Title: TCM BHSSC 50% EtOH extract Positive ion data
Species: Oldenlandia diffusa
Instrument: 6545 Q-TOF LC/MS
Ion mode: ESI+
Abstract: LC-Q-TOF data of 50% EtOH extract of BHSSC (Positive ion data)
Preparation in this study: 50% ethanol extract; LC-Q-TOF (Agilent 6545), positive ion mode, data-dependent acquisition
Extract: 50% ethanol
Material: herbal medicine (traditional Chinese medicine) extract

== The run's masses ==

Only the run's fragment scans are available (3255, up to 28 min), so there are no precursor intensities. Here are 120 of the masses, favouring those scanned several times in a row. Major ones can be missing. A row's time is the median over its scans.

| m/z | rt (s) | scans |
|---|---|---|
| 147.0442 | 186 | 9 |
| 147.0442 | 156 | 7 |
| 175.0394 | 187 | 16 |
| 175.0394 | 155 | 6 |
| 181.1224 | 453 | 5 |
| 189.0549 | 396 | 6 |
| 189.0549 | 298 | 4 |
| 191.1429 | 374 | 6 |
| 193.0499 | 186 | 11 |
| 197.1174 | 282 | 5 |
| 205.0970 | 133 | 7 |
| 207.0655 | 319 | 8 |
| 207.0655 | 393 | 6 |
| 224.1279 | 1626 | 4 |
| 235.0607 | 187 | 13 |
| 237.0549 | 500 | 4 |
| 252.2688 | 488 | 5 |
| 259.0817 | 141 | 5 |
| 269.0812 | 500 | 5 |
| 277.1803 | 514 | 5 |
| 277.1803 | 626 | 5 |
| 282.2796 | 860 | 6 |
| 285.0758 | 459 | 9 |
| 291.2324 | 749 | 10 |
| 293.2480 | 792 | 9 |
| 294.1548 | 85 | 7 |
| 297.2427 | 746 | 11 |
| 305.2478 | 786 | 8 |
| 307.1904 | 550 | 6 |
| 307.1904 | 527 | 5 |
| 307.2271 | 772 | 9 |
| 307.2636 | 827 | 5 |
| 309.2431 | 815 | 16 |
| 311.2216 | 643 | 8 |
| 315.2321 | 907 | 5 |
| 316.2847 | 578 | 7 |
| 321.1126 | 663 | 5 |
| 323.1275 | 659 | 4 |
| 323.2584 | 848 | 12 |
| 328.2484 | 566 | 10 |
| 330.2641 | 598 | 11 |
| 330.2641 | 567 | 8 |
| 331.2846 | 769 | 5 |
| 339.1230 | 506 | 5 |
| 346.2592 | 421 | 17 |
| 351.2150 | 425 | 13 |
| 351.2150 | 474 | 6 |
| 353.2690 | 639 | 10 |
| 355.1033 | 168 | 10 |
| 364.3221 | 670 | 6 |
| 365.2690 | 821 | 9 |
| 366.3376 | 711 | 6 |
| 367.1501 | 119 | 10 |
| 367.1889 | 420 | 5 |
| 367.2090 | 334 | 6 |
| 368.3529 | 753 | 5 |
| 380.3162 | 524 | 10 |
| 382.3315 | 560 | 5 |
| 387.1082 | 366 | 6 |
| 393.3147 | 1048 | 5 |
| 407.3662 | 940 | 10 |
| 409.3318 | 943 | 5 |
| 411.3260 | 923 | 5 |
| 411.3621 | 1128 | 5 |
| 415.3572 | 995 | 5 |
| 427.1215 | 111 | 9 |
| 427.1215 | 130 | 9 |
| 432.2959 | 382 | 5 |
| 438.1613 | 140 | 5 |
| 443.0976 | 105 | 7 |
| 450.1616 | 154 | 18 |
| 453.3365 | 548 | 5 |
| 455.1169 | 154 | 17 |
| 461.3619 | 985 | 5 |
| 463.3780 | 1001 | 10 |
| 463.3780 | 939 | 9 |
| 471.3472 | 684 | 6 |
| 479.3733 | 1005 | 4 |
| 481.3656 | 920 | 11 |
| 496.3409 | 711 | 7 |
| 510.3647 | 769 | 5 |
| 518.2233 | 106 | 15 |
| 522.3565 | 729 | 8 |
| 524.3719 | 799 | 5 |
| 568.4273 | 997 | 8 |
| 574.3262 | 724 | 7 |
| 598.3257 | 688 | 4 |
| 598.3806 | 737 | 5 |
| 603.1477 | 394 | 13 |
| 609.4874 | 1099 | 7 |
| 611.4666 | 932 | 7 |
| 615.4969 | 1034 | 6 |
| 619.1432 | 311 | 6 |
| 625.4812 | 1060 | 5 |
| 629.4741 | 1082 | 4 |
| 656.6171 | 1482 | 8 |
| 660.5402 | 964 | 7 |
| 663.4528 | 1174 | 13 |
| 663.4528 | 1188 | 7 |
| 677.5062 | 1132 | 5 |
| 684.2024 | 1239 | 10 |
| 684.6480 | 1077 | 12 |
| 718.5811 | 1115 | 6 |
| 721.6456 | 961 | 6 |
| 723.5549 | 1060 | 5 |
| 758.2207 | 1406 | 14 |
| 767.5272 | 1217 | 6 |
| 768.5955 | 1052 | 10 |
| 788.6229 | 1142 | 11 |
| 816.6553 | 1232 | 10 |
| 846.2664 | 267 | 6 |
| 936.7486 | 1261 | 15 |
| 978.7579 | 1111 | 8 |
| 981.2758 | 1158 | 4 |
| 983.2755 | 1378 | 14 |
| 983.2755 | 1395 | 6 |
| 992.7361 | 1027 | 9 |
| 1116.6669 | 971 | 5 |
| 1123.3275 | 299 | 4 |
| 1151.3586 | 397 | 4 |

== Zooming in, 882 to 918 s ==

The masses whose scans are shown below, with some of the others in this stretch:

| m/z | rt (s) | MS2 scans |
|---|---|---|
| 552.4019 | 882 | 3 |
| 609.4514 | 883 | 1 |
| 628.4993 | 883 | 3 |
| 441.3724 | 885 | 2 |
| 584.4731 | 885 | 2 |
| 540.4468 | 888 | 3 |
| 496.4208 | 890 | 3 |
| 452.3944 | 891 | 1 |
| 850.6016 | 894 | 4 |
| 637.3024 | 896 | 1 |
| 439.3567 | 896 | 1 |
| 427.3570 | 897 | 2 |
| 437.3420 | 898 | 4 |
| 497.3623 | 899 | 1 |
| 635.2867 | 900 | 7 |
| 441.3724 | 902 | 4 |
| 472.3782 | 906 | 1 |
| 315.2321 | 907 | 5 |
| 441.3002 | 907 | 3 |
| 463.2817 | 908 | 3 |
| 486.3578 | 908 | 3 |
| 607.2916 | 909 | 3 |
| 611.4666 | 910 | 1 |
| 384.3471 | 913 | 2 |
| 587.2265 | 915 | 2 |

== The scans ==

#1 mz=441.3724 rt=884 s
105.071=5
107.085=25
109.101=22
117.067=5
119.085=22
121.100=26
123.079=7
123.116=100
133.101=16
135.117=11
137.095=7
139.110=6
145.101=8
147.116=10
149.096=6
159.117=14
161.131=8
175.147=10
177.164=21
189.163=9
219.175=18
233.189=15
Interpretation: The ion is C30H49O2+. Estimated probability 1.00.
Fragment ions:
- m/z 233.189 C16H25O+
- m/z 189.163 C14H21+
- m/z 177.164 C13H21+
- m/z 175.147 C13H19+
- m/z 161.131 C12H17+
- m/z 159.117 C12H15+
- m/z 149.096 C10H13O+
- m/z 147.116 C11H15+
- m/z 145.101 C11H13+
- m/z 137.095 C9H13O+
- m/z 135.117 C10H15+
- m/z 123.116 C9H15+
- m/z 119.085 C9H11+
- m/z 109.101 C8H13+
- m/z 107.085 C8H11+

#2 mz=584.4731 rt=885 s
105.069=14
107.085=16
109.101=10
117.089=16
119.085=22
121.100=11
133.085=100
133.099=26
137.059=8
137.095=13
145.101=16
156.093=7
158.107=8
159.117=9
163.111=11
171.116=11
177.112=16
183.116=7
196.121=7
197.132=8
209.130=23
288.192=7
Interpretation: Ion C30H66NO9+, likely [M+NH4]+ of C30H62O9; structure open. Estimated probability 0.75.
Possible structures for C30H62O9 [M+NH4]+ (probability):
- CCCCCCCCCCCCCCOCCOCCOCCOCCOCCOCCOCCOCCO, p=46%
- CCCCCCCCOCCOCCOCCOCCOCCOCCOCCOCCOCCCCCC, p=4%
- CCCCCCCOCCOCCOCCOCCOCCOCCOCCOCCOCCCCCCC, p=4%
- something else, p=46%
Fragment ions:
- m/z 197.132 C15H17+
- m/z 183.116 C14H15+
- m/z 177.112 C8H17O4+
- m/z 171.116 C13H15+
- m/z 163.111 C11H15O+
- m/z 159.117 C12H15+
- m/z 145.101 C11H13+
- m/z 137.095 C9H13O+
- m/z 137.059 C8H9O2+
- m/z 119.085 C9H11+
- m/z 109.101 C8H13+
- m/z 107.085 C8H11+
- m/z 105.069 C8H9+

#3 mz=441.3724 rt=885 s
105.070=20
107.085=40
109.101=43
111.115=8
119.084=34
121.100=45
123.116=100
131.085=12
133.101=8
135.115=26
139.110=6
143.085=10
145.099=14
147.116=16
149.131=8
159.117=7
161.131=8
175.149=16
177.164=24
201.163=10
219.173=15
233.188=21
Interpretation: The ion is C30H49O2+. Estimated probability 1.00.
Fragment ions:
- m/z 233.188 C16H25O+
- m/z 219.173 C15H23O+
- m/z 201.163 C15H21+
- m/z 177.164 C13H21+
- m/z 159.117 C12H15+
- m/z 147.116 C11H15+
- m/z 143.085 C11H11+
- m/z 131.085 C10H11+
- m/z 123.116 C9H15+
- m/z 119.084 C9H11+
- m/z 109.101 C8H13+
- m/z 107.085 C8H11+
- m/z 105.070 C8H9+

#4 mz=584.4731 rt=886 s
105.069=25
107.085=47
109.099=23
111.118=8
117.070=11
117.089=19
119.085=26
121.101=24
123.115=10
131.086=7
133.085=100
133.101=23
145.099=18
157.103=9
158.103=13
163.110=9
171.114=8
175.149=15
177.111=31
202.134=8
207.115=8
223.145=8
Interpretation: Ion C30H66NO9+, likely [M+NH4]+ of C30H62O9; structure open. This scan alone may not settle the call. Estimated probability 0.70.
Possible structures for C30H62O9 [M+NH4]+ (probability):
- CCCCCCCCCCCCCCOCCOCCOCCOCCOCCOCCOCCOCCO, p=29%
- CCCCCCCCOCCOCCOCCOCCOCCOCCOCCOCCOCCCCCC, p=3%
- something else, p=68%
Fragment ions:
- m/z 177.111 C8H17O4+
- m/z 175.149 C13H19+
- m/z 163.110 C11H15O+
- m/z 133.085 C6H13O3+
- m/z 131.086 C10H11+
- m/z 119.085 C9H11+
- m/z 117.070 C9H9+
- m/z 107.085 C8H11+
- m/z 105.069 C8H9+

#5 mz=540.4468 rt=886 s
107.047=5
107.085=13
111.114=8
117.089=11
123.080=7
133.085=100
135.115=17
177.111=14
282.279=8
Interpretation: Ion C28H62NO8+, likely [M+NH4]+ of C28H58O8; structure open. Estimated probability 0.75. Class: Organooxygen compounds.
Possible structures for C28H58O8 [M+NH4]+ (probability):
- CCCCCCCCCCCCCCOCCOCCOCCOCCOCCOCCOCCO, p=38%
- something else, p=62%
Fragment ions:
- m/z 282.279 C18H36NO+
- m/z 123.080 C8H11O+
- m/z 107.085 C8H11+

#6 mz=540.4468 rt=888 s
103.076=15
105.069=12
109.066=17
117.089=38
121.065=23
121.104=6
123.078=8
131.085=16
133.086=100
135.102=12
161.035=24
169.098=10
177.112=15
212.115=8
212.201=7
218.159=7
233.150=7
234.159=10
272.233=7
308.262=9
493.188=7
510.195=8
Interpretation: Ion C28H62NO8+, likely [M+NH4]+ of C28H58O8; structure open. Estimated probability 0.75. Class: Organooxygen compounds.
Possible structures for C28H58O8 [M+NH4]+ (probability):
- CCCCCCCCCCCCCCOCCOCCOCCOCCOCCOCCOCCO, p=38%
- CCCCCCCCCCCCOCCOCCOCCOCCOCCOCCOCCOCC, p=6%
- CCCCCCCCCCCCOCC(C)OCC(C)OCCOCCOCCOCCOCCO, p=5%
- something else, p=51%
Fragment ions:
- m/z 234.159 C15H22O2+•
- m/z 212.201 C13H26NO+
- m/z 131.085 C10H11+
- m/z 105.069 C8H9+

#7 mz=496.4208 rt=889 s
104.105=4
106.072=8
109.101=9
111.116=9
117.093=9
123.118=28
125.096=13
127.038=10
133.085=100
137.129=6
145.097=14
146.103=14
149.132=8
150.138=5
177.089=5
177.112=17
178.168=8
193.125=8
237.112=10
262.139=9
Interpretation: Ion formula probably C26H58NO7+. Estimated probability 0.62.
Possible structures for C26H54O7 [M+NH4]+ (probability):
- 3,6,9,12,15,18-Hexaoxadotriacontan-1-ol, CCCCCCCCCCCCCCOCCOCCOCCOCCOCCOCCO, p=45%
- something else, p=55%
Fragment ions:
- m/z 177.089 C11H13O2+
- m/z 149.132 C11H17+
- m/z 127.038 C6H7O3+
- m/z 125.096 C8H13O+
- m/z 111.116 C8H15+
- m/z 109.101 C8H13+

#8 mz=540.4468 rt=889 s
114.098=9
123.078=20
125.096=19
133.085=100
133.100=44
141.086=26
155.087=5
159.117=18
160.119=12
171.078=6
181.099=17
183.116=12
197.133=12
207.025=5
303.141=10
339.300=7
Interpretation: Ion formula probably C28H62NO8+. Estimated probability 0.53.
Possible structures for C28H58O8 [M+NH4]+ (probability):
- CCCCCCCCCCCCCCOCCOCCOCCOCCOCCOCCOCCO, p=37%
- something else, p=63%
Fragment ions:
- m/z 183.116 C14H15+
- m/z 159.117 C12H15+
- m/z 125.096 C8H13O+

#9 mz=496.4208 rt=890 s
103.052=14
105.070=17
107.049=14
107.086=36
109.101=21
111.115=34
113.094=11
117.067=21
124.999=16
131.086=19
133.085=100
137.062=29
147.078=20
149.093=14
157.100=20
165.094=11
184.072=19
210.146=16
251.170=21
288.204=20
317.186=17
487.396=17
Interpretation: Ion formula probably C26H58NO7+.

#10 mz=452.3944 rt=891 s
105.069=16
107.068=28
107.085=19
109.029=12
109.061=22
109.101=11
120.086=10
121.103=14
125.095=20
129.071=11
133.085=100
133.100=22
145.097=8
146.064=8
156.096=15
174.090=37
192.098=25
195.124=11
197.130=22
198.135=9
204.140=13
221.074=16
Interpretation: By mass alone: 109.101 C8H13+, 109.029 C6H5O2+, 107.085 C8H11+, 105.069 C8H9+. Formula: undetermined. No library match.

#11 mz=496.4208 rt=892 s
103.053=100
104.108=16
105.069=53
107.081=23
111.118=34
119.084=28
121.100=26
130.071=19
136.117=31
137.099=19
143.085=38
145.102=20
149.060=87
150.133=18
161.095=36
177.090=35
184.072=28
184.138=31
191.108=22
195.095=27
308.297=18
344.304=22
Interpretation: By mass alone: 145.102 C11H13+, 143.085 C11H11+, 107.081 C3H11N2O2+, 105.069 C8H9+. Formula: undetermined. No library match.

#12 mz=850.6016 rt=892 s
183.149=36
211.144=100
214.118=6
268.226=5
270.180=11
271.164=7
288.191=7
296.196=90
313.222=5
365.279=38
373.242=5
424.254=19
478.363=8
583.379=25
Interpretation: [M+H]+ of C44H79N7O9; a weak lead is Halovir J, CCCCCCCCCCCC(=O)NC(C)(C)C(=O)N1CCCC1C(=O)NC(CC(C)C)C(=O)NC(C)(C)C(=O)NC(CCC(N)=O)C(=O)NC(COC(C)=O)CC(C)C or something close to it. Estimated probability 0.51. Class: Polypeptides.
Possible structures for C44H79N7O9 [M+H]+ (probability):
- Halovir J, CCCCCCCCCCCC(=O)NC(C)(C)C(=O)N1CCCC1C(=O)NC(CC(C)C)C(=O)NC(C)(C)C(=O)NC(CCC(N)=O)C(=O)NC(COC(C)=O)CC(C)C, p=12%
- something else, p=88%
Fragment ions:
- m/z 478.363 C27H48N3O4+
- m/z 373.242 C17H33N4O5+
- m/z 365.279 C21H37N2O3+
- m/z 313.222 C15H29N4O3+
- m/z 296.196 C15H26N3O3+
- m/z 271.164 C13H23N2O4+
- m/z 270.180 C13H24N3O3+
- m/z 268.226 C16H30NO2+
- m/z 214.118 C9H16N3O3+
- m/z 211.144 C11H19N2O2+
- m/z 183.149 C10H19N2O+

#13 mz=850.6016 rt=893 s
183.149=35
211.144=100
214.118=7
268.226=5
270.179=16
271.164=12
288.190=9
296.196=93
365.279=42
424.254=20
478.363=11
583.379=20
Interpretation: [M+H]+ of C44H79N7O9; a weak lead is Halovir J, CCCCCCCCCCCC(=O)NC(C)(C)C(=O)N1CCCC1C(=O)NC(CC(C)C)C(=O)NC(C)(C)C(=O)NC(CCC(N)=O)C(=O)NC(COC(C)=O)CC(C)C or something close to it. Estimated probability 0.51. Class: Polypeptides.
Possible structures for C44H79N7O9 [M+H]+ (probability):
- Halovir J, CCCCCCCCCCCC(=O)NC(C)(C)C(=O)N1CCCC1C(=O)NC(CC(C)C)C(=O)NC(C)(C)C(=O)NC(CCC(N)=O)C(=O)NC(COC(C)=O)CC(C)C, p=12%
- something else, p=88%
Fragment ions:
- m/z 478.363 C27H48N3O4+
- m/z 365.279 C21H37N2O3+
- m/z 296.196 C15H26N3O3+
- m/z 288.190 C13H26N3O4+
- m/z 271.164 C13H23N2O4+
- m/z 270.179 C13H24N3O3+
- m/z 268.226 C16H30NO2+
- m/z 214.118 C9H16N3O3+
- m/z 211.144 C11H19N2O2+
- m/z 183.149 C10H19N2O+

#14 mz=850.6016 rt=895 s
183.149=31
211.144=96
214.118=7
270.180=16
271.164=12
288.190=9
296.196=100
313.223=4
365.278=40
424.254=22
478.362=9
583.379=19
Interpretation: [M+H]+ of C44H79N7O9; a weak lead is Halovir J, CCCCCCCCCCCC(=O)NC(C)(C)C(=O)N1CCCC1C(=O)NC(CC(C)C)C(=O)NC(C)(C)C(=O)NC(CCC(N)=O)C(=O)NC(COC(C)=O)CC(C)C or something close to it. Estimated probability 0.51. Class: Polypeptides.
Possible structures for C44H79N7O9 [M+H]+ (probability):
- Halovir J, CCCCCCCCCCCC(=O)NC(C)(C)C(=O)N1CCCC1C(=O)NC(CC(C)C)C(=O)NC(C)(C)C(=O)NC(CCC(N)=O)C(=O)NC(COC(C)=O)CC(C)C, p=12%
- something else, p=88%
Fragment ions:
- m/z 478.362 C27H48N3O4+
- m/z 365.278 C21H37N2O3+
- m/z 313.223 C15H29N4O3+
- m/z 296.196 C15H26N3O3+
- m/z 288.190 C13H26N3O4+
- m/z 270.180 C13H24N3O3+
- m/z 214.118 C9H16N3O3+
- m/z 211.144 C11H19N2O2+
- m/z 183.149 C10H19N2O+

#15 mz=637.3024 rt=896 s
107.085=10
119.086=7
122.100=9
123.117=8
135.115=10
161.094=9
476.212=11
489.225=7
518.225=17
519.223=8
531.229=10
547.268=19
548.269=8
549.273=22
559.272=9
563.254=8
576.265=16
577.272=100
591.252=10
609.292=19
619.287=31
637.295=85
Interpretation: Precursor loses H2O to 619.287. By mass alone: 135.115 C10H15+, 123.117 C9H15+, 119.086 C9H11+, 107.085 C8H11+. Formula: undetermined. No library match.

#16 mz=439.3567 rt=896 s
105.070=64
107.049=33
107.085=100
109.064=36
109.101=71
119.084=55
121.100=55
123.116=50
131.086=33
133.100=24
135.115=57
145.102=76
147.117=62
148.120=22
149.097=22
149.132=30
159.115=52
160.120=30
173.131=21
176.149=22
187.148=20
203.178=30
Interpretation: The ion is C30H47O2+. Estimated probability 1.00.
Fragment ions:
- m/z 203.178 C15H23+
- m/z 187.148 C14H19+
- m/z 173.131 C13H17+
- m/z 149.132 C11H17+
- m/z 147.117 C11H15+
- m/z 145.102 C11H13+
- m/z 131.086 C10H11+
- m/z 123.116 C9H15+
- m/z 119.084 C9H11+
- m/z 109.101 C8H13+
- m/z 109.064 C7H9O+
- m/z 107.085 C8H11+
- m/z 107.049 C7H7O+
- m/z 105.070 C8H9+

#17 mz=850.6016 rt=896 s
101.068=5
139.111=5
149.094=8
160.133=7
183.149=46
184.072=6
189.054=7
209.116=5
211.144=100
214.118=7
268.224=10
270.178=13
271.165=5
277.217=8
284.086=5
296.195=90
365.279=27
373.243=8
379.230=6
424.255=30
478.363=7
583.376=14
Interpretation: [M+H]+ of C44H79N7O9; a weak lead is Halovir J, CCCCCCCCCCCC(=O)NC(C)(C)C(=O)N1CCCC1C(=O)NC(CC(C)C)C(=O)NC(C)(C)C(=O)NC(CCC(N)=O)C(=O)NC(COC(C)=O)CC(C)C or something close to it. Estimated probability 0.51. Class: Polypeptides.
Possible structures for C44H79N7O9 [M+H]+ (probability):
- Halovir J, CCCCCCCCCCCC(=O)NC(C)(C)C(=O)N1CCCC1C(=O)NC(CC(C)C)C(=O)NC(C)(C)C(=O)NC(CCC(N)=O)C(=O)NC(COC(C)=O)CC(C)C, p=12%
- something else, p=88%
Fragment ions:
- m/z 583.376 C28H51N6O7+
- m/z 478.363 C27H48N3O4+
- m/z 373.243 C17H33N4O5+
- m/z 365.279 C21H37N2O3+
- m/z 296.195 C15H26N3O3+
- m/z 277.217 C18H29O2+
- m/z 270.178 C8H24N5O5+
- m/z 268.224 C12H26N7+
- m/z 214.118 C9H16N3O3+
- m/z 211.144 C11H19N2O2+
- m/z 209.116 C12H17O3+
- m/z 189.054 C11H9O3+
- m/z 184.072 C7H10N3O3+
- m/z 183.149 C10H19N2O+
- m/z 160.133 C8H18NO2+
- m/z 139.111 C9H15O+

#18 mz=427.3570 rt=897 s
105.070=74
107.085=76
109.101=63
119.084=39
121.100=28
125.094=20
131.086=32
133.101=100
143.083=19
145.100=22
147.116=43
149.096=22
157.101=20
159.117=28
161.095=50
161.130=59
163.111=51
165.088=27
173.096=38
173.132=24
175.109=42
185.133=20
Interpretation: The ion is C29H47O2+. Estimated probability 0.95.
Fragment ions:
- m/z 173.132 C13H17+
- m/z 173.096 C12H13O+
- m/z 163.111 C11H15O+
- m/z 161.095 C11H13O+
- m/z 159.117 C12H15+
- m/z 157.101 C12H13+
- m/z 149.096 C10H13O+
- m/z 147.116 C11H15+
- m/z 145.100 C11H13+
- m/z 131.086 C10H11+
- m/z 109.101 C8H13+
- m/z 107.085 C8H11+
- m/z 105.070 C8H9+

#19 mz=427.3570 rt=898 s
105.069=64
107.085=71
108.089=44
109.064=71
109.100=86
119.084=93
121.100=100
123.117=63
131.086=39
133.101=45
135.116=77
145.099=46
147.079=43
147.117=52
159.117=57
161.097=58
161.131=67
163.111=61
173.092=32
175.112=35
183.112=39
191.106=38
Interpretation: The ion is C29H47O2+. Estimated probability 0.91.
Fragment ions:
- m/z 191.106 C12H15O2+
- m/z 175.112 C12H15O+
- m/z 163.111 C11H15O+
- m/z 161.131 C12H17+
- m/z 159.117 C12H15+
- m/z 147.117 C11H15+
- m/z 135.116 C10H15+
- m/z 131.086 C10H11+
- m/z 123.117 C9H15+
- m/z 109.100 C8H13+
- m/z 109.064 C7H9O+
- m/z 107.085 C8H11+
- m/z 105.069 C8H9+

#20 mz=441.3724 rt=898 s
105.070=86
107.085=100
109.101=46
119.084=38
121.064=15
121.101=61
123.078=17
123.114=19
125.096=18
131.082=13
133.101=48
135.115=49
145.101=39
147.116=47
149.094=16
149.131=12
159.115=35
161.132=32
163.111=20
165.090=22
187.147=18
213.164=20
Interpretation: The ion is C30H49O2+. Estimated probability 1.00.
Fragment ions:
- m/z 213.164 C16H21+
- m/z 187.147 C14H19+
- m/z 165.090 C10H13O2+
- m/z 163.111 C11H15O+
- m/z 161.132 C12H17+
- m/z 149.131 C11H17+
- m/z 147.116 C11H15+
- m/z 145.101 C11H13+
- m/z 125.096 C8H13O+
- m/z 121.064 C8H9O+
- m/z 119.084 C9H11+
- m/z 109.101 C8H13+
- m/z 107.085 C8H11+
- m/z 105.070 C8H9+

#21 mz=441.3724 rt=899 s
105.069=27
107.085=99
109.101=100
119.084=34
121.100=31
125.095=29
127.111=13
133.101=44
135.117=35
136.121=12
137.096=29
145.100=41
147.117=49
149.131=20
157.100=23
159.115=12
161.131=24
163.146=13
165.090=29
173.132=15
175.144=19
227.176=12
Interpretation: The ion is C30H49O2+. Estimated probability 1.00.
Fragment ions:
- m/z 173.132 C13H17+
- m/z 165.090 C10H13O2+
- m/z 159.115 C12H15+
- m/z 157.100 C12H13+
- m/z 149.131 C11H17+
- m/z 147.117 C11H15+
- m/z 137.096 C9H13O+
- m/z 135.117 C10H15+
- m/z 127.111 C8H15O+
- m/z 125.095 C8H13O+
- m/z 119.084 C9H11+
- m/z 109.101 C8H13+
- m/z 107.085 C8H11+
- m/z 105.069 C8H9+

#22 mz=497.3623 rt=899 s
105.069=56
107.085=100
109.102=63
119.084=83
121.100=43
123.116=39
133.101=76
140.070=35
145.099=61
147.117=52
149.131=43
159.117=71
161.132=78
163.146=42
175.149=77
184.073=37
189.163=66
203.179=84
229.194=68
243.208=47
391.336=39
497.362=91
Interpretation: By mass alone: 161.132 C12H17+, 159.117 C12H15+, 123.116 C9H15+, 119.084 C9H11+, 107.085 C8H11+, 105.069 C8H9+. Formula: undetermined. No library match.

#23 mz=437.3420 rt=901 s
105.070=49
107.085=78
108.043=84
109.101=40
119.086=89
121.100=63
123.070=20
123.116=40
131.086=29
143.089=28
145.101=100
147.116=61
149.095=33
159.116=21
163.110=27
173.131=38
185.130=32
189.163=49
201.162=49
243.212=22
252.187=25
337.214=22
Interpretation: The ion is C30H45O2+. Estimated probability 0.99.
Fragment ions:
- m/z 337.214 C23H29O2+
- m/z 252.187 C19H24+•
- m/z 201.162 C15H21+
- m/z 189.163 C14H21+
- m/z 173.131 C13H17+
- m/z 163.110 C11H15O+
- m/z 159.116 C12H15+
- m/z 147.116 C11H15+
- m/z 145.101 C11H13+
- m/z 123.116 C9H15+
- m/z 119.086 C9H11+
- m/z 109.101 C8H13+
- m/z 107.085 C8H11+
- m/z 105.070 C8H9+

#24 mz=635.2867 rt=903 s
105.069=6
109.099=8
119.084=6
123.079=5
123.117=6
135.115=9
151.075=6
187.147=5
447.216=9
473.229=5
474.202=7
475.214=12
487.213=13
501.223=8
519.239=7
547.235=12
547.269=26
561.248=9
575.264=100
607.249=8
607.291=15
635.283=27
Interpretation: Ion formula probably C37H39N4O6+. Estimated probability 0.60.
Fragment ions:
- m/z 635.283 C37H39N4O6+ precursor
- m/z 607.291 C36H39N4O5+ loss of CO
- m/z 575.264 C35H35N4O4+ loss of C2H4O2
- m/z 561.248 C34H33N4O4+ loss of C3H6O2
- m/z 547.269 C34H35N4O3+ loss of C3H4O3
- m/z 547.235 C33H31N4O4+ loss of C4H8O2
- m/z 519.239 C32H31N4O3+
- m/z 501.223 C31H33O6+
- m/z 474.202 C27H28N3O5+
- m/z 187.147 C14H19+
- m/z 151.075 C9H11O2+
- m/z 135.115 C10H15+
- m/z 123.117 C9H15+
- m/z 123.079 C8H11O+
- m/z 105.069 C8H9+

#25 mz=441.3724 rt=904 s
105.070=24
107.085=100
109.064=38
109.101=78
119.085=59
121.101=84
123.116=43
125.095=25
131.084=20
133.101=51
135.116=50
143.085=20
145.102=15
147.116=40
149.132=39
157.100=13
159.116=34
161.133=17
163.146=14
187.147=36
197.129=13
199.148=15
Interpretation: The ion is C30H49O2+. Estimated probability 1.00.
Fragment ions:
- m/z 199.148 C15H19+
- m/z 187.147 C14H19+
- m/z 159.116 C12H15+
- m/z 157.100 C12H13+
- m/z 149.132 C11H17+
- m/z 147.116 C11H15+
- m/z 143.085 C11H11+
- m/z 135.116 C10H15+
- m/z 125.095 C8H13O+
- m/z 123.116 C9H15+
- m/z 119.085 C9H11+
- m/z 109.101 C8H13+
- m/z 109.064 C7H9O+
- m/z 107.085 C8H11+
- m/z 105.070 C8H9+

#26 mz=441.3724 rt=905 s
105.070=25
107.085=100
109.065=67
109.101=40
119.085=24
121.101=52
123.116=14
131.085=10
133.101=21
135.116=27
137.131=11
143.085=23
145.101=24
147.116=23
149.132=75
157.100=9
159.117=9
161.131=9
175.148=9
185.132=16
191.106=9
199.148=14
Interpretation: The ion is C30H49O2+. Estimated probability 1.00.
Fragment ions:
- m/z 199.148 C15H19+
- m/z 191.106 C12H15O2+
- m/z 185.132 C14H17+
- m/z 175.148 C13H19+
- m/z 161.131 C12H17+
- m/z 159.117 C12H15+
- m/z 157.100 C12H13+
- m/z 149.132 C11H17+
- m/z 147.116 C11H15+
- m/z 145.101 C11H13+
- m/z 143.085 C11H11+
- m/z 137.131 C10H17+
- m/z 135.116 C10H15+
- m/z 131.085 C10H11+
- m/z 123.116 C9H15+
- m/z 119.085 C9H11+
- m/z 109.101 C8H13+
- m/z 109.065 C7H9O+
- m/z 107.085 C8H11+
- m/z 105.070 C8H9+

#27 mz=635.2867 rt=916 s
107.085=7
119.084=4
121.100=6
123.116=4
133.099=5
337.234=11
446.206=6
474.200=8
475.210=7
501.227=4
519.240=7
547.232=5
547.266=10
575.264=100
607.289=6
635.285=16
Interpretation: Ion formula probably C37H39N4O6+. Estimated probability 0.63.
Fragment ions:
- m/z 635.285 C37H39N4O6+ precursor
- m/z 607.289 C36H39N4O5+ loss of CO
- m/z 575.264 C35H35N4O4+ loss of C2H4O2
- m/z 547.232 C33H31N4O4+ loss of C4H8O2
- m/z 519.240 C32H31N4O3+
- m/z 474.200 C27H28N3O5+
- m/z 446.206 C26H28N3O4+
- m/z 123.116 C9H15+
- m/z 107.085 C8H11+

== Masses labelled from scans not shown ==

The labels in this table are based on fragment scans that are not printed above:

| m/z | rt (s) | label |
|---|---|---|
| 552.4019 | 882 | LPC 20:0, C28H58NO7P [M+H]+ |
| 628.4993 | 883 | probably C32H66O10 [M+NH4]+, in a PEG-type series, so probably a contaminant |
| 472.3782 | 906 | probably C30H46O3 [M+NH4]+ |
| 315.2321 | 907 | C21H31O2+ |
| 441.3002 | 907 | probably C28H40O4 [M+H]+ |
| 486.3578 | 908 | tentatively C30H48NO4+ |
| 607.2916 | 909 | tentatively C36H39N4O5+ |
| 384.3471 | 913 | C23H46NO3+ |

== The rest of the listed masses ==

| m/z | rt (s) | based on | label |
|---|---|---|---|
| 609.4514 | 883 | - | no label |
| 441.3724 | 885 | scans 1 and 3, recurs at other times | C30H49O2+ (perhaps background, or a peak's tail) |
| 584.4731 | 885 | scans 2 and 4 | probably C30H62O9 [M+NH4]+, in a PEG-type series, so probably a contaminant |
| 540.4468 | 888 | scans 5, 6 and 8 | probably C28H58O8 [M+NH4]+, in a PEG-type series, so probably a contaminant |
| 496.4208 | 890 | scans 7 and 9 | tentatively C26H58NO7+, in a PEG-type series, so probably a contaminant |
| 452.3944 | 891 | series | probably a PEG-type polymer or detergent, in a series with steps of C2H4O |
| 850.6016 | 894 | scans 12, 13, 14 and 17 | tentatively Halovir J or an isomer, C44H79N7O9 [M+H]+ |
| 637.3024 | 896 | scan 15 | no label |
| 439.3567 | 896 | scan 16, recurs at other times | C30H47O2+ (perhaps background, or a peak's tail) |
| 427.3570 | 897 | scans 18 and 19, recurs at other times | C29H47O2+ (perhaps background, or a peak's tail) |
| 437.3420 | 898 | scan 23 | C30H45O2+ |
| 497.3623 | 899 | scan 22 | no label |
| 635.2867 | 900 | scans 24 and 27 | tentatively C37H39N4O6+ |
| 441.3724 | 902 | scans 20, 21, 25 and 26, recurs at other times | C30H49O2+ (perhaps background, or a peak's tail) |
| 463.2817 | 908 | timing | probably [M+Na]+ of the molecule that gives 441.3002 (C28H40O4) |
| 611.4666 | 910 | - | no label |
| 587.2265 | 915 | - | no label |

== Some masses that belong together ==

- At 907 s, 2 masses probably come from one molecule, C28H40O4: 441.3002 [M+H]+ and 463.2817 [M+Na]+.